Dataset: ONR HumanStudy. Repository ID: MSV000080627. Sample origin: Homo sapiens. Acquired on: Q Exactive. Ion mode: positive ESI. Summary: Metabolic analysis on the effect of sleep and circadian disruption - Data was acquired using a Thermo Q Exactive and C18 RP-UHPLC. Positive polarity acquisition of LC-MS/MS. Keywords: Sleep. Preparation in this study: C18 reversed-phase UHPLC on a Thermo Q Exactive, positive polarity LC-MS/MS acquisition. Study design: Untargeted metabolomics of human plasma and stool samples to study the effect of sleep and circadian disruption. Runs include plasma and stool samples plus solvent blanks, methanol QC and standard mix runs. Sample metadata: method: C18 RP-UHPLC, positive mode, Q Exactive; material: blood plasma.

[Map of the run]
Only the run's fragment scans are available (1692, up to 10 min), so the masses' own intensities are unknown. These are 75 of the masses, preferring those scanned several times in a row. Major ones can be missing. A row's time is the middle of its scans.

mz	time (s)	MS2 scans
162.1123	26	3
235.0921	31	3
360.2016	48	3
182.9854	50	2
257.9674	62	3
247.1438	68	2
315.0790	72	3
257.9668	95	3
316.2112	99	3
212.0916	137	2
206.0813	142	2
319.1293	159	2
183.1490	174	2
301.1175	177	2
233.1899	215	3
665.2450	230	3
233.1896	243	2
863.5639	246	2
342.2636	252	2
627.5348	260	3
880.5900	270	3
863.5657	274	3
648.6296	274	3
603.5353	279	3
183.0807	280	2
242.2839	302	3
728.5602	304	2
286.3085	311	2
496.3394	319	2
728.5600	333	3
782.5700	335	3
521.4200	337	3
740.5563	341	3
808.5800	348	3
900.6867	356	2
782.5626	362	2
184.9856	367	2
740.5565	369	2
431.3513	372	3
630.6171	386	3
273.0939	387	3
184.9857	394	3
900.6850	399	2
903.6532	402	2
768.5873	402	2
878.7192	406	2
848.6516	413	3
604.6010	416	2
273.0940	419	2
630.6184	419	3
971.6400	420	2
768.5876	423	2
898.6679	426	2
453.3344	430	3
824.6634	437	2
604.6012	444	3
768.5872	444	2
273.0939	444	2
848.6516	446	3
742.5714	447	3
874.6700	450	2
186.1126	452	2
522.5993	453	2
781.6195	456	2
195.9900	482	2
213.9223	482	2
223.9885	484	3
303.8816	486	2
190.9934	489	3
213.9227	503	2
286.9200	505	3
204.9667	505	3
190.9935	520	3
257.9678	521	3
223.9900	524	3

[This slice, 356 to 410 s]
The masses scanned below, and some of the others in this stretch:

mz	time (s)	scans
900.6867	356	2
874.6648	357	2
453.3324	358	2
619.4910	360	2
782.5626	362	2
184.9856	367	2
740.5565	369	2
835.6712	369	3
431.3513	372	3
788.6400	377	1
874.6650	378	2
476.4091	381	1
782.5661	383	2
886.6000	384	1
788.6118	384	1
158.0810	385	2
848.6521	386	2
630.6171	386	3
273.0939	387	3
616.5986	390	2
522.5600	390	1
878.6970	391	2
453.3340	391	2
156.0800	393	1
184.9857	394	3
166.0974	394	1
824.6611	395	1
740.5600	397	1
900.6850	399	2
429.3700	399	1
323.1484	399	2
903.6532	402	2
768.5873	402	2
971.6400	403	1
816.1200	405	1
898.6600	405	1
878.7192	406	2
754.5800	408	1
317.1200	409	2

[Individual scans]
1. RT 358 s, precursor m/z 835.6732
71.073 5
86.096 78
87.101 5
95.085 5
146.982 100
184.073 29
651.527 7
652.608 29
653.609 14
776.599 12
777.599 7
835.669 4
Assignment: Likely formula C47H93N2O6P ([M+Na]+, ion C47H93N2NaO6P+). (p = 0.97). Likely class: Sphingolipids.
Peak assignments:
  86.096 C5H12N+
  95.085 C7H11+
  146.982 C2H5NaO4P+
  835.669 precursor

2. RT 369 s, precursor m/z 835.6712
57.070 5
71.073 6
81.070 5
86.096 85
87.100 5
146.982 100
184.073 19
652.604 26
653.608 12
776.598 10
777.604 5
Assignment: Likely formula C47H93N2O6P ([M+Na]+, ion C47H93N2NaO6P+). (p = 0.97). Likely class: Sphingolipids.
Peak assignments:
  57.070 C4H9+
  81.070 C6H9+
  86.096 C5H12N+
  146.982 C2H5NaO4P+
  776.598 C44H84NNaO6P+ (loss of C3H9N)

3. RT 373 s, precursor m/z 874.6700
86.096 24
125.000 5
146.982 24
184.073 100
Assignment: Likely formula C52H92NO7P ([M+H]+, ion C52H93NO7P+). (p = 0.85). Likely class: Glycerophospholipids. This scan alone may not settle the call.
Peak assignments:
  86.096 C5H12N+
  125.000 C2H6O4P+
  184.073 C5H15NO4P+

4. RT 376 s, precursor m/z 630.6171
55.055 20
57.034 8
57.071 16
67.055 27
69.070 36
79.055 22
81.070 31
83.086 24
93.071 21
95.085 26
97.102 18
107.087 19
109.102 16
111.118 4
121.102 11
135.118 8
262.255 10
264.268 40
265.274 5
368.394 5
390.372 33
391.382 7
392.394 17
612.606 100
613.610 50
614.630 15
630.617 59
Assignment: Cer 18:1;O2/24:1, C42H81NO3, [M+H-H2O]+; ceramide by its class-specific fragments.
Peak assignments:
  55.055 C4H7+
  57.034 C3H5O+
  57.071 C4H9+
  67.055 C5H7+
  69.070 C5H9+
  79.055 C6H7+
  81.070 C6H9+
  83.086 C6H11+
  93.071 C7H9+
  95.085 C7H11+
  97.102 C7H13+
  107.087 C8H11+
  109.102 C8H13+
  111.118 C8H15+
  121.102 C9H13+
  264.268 C18H34N+
  390.372 C26H48NO+
  612.606 C42H78NO+ (loss of H2O)
  630.617 precursor

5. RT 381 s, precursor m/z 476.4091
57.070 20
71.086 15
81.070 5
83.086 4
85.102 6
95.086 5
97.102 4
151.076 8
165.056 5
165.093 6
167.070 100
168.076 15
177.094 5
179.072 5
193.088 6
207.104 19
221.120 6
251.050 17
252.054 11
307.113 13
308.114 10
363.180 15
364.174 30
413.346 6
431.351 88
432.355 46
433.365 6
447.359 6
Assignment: Best ion formula, uncertain: C30H54NO3+. (p = 0.60).
Peak assignments:
  57.070 C4H9+
  71.086 C5H11+
  81.070 C6H9+
  83.086 C6H11+
  85.102 C6H13+
  95.086 C7H11+
  97.102 C7H13+
  151.076 C9H11O2+
  167.070 C9H11O3+
  431.351 C28H47O3+ (loss of C2H7N)
  433.365 C28H49O3+ (loss of C2H5N)

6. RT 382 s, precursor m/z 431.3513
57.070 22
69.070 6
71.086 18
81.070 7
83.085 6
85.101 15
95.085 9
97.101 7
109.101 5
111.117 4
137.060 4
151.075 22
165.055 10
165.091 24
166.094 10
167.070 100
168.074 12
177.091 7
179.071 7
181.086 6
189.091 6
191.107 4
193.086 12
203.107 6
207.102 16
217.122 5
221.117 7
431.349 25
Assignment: Ion formula C28H47O3+; adduct and structure open. (p = 0.99). Likely class: Prenol lipids.
Peak assignments:
  57.070 C4H9+
  69.070 C5H9+
  71.086 C5H11+
  81.070 C6H9+
  83.085 C6H11+
  85.101 C6H13+
  95.085 C7H11+
  97.101 C7H13+
  109.101 C8H13+
  111.117 C8H15+
  137.060 C8H9O2+
  151.075 C9H11O2+
  165.055 C9H9O3+
  165.091 C10H13O2+
  167.070 C9H11O3+
  177.091 C11H13O2+
  179.071 C10H11O3+
  181.086 C10H13O3+
  189.091 C12H13O2+
  191.107 C12H15O2+
  193.086 C11H13O3+
  203.107 C13H15O2+
  207.102 C12H15O3+
  217.122 C14H17O2+
  221.117 C13H17O3+
  431.349 precursor

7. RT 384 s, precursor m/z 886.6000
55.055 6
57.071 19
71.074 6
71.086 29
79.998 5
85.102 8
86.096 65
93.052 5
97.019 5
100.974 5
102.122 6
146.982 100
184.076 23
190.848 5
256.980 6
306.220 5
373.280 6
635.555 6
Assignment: By mass alone: 86.096 C5H12N+, 85.102 C6H13+, 71.086 C5H11+, 57.071 C4H9+, 55.055 C4H7+.

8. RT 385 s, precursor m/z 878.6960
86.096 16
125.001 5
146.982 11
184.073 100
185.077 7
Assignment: Lipid PC O-44:5 (C52H96NO7P, [M+H]+); chains and positions are not fixed. (p = 0.97).
Peak assignments:
  86.096 C5H12N+
  184.073 C5H15NO4P+

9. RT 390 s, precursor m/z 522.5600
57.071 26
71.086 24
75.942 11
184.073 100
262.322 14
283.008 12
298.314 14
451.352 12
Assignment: By mass alone: 71.086 C5H11+, 57.071 C4H9+.

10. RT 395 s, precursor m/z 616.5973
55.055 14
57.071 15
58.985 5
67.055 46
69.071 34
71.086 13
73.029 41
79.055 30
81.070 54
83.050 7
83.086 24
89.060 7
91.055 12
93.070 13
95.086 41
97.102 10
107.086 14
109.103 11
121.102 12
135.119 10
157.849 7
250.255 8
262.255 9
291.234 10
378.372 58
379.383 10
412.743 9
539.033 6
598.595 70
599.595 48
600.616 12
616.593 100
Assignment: By mass alone: 107.086 C8H11+, 97.102 C7H13+, 95.086 C7H11+, 93.070 C7H9+, 91.055 C7H7+, 89.060 C4H9O2+, 83.086 C6H11+, 83.050 C5H7O+, 81.070 C6H9+, 79.055 C6H7+, 73.029 C3H5O2+, 71.086 C5H11+, 69.071 C5H9+, 67.055 C5H7+, 57.071 C4H9+, 55.055 C4H7+.

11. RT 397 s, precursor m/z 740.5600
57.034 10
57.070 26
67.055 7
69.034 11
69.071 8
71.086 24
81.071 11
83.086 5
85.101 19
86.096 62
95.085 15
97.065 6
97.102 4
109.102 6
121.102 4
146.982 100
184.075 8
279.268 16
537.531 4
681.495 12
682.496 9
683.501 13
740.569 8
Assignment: Likely formula C40H80NO7P ([M+Na]+, ion C40H80NNaO7P+). (p = 0.84). Likely class: Glycerophospholipids.
Peak assignments:
  57.034 C3H5O+
  57.070 C4H9+
  67.055 C5H7+
  69.034 C4H5O+
  69.071 C5H9+
  71.086 C5H11+
  81.071 C6H9+
  83.086 C6H11+
  85.101 C6H13+
  86.096 C5H12N+
  95.085 C7H11+
  97.065 C6H9O+
  97.102 C7H13+
  109.102 C8H13+
  146.982 C2H5NaO4P+
  184.075 C12H10NO+
  279.268 C19H35O+

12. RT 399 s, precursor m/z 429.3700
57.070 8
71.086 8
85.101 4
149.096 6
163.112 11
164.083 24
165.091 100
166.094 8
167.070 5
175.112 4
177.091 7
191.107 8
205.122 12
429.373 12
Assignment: Ion formula C29H49O2+; adduct and structure open. (p = 0.98). Likely class: Prenol lipids.
Structure candidates for C29H48O2 [M+H]+, most likely first:
  Cc1c(C)c2c(c(C)c1O)CCC(C)(C=CCC(C)CCCC(C)CCCC(C)C)O2, p=26%
  not listed, p=74%
Peak assignments:
  57.070 C4H9+
  71.086 C5H11+
  85.101 C6H13+
  149.096 C10H13O+
  163.112 C11H15O+
  164.083 C10H12O2+•
  165.091 C10H13O2+
  175.112 C12H15O+
  177.091 C11H13O2+
  191.107 C12H15O2+
  205.122 C13H17O2+
  429.373 precursor

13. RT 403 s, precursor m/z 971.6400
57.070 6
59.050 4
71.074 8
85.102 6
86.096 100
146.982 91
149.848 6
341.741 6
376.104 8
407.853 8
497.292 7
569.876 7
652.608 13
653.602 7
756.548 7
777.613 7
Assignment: By mass alone: 86.096 C5H12N+, 85.102 C6H13+, 57.070 C4H9+.

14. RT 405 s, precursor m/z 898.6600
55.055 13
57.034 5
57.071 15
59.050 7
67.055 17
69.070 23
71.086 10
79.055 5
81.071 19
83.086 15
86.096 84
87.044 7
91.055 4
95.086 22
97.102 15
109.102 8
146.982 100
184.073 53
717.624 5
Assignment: By mass alone: 109.102 C8H13+, 97.102 C7H13+, 95.086 C7H11+, 87.044 C4H7O2+, 86.096 C5H12N+, 83.086 C6H11+, 81.071 C6H9+, 79.055 C6H7+, 71.086 C5H11+, 69.070 C5H9+, 67.055 C5H7+, 59.050 C3H7O+, 57.071 C4H9+, 57.034 C3H5O+, 55.055 C4H7+.

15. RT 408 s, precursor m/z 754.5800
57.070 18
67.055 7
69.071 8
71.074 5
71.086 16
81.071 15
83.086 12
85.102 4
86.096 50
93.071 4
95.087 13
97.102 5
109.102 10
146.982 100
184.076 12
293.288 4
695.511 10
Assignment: By mass alone: 95.087 C7H11+, 86.096 C5H12N+, 83.086 C6H11+, 81.071 C6H9+, 71.086 C5H11+, 69.071 C5H9+, 67.055 C5H7+, 57.070 C4H9+.

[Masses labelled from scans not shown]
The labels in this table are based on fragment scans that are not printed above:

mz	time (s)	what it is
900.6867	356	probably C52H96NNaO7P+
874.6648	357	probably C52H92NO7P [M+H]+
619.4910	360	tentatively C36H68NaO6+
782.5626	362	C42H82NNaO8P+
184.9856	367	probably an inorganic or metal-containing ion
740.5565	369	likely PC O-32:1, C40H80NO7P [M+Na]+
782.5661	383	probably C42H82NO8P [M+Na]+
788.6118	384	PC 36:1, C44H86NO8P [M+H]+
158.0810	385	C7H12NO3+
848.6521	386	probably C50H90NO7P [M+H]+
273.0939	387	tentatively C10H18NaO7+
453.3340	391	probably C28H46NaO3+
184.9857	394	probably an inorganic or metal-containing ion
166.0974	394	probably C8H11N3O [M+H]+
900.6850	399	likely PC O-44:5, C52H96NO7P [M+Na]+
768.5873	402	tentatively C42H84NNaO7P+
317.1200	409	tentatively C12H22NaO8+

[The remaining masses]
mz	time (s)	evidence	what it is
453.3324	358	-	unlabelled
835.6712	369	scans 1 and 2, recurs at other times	probably C47H93N2O6P [M+Na]+ (perhaps background, or a peak's tail)
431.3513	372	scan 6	C28H47O3+
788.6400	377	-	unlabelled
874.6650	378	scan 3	probably C52H92NO7P [M+H]+
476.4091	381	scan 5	tentatively C30H54NO3+
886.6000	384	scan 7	unlabelled
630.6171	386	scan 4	Cer 18:1;O2/24:1, C42H81NO3 [M+H-H2O]+
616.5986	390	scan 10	unlabelled
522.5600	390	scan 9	unlabelled
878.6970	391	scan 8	PC O-44:5, C52H96NO7P [M+H]+
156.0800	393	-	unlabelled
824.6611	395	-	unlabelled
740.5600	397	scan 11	probably C40H80NO7P [M+Na]+
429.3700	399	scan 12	C29H49O2+
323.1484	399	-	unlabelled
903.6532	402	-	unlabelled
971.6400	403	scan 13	unlabelled
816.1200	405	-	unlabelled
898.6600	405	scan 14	unlabelled
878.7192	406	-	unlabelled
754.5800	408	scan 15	unlabelled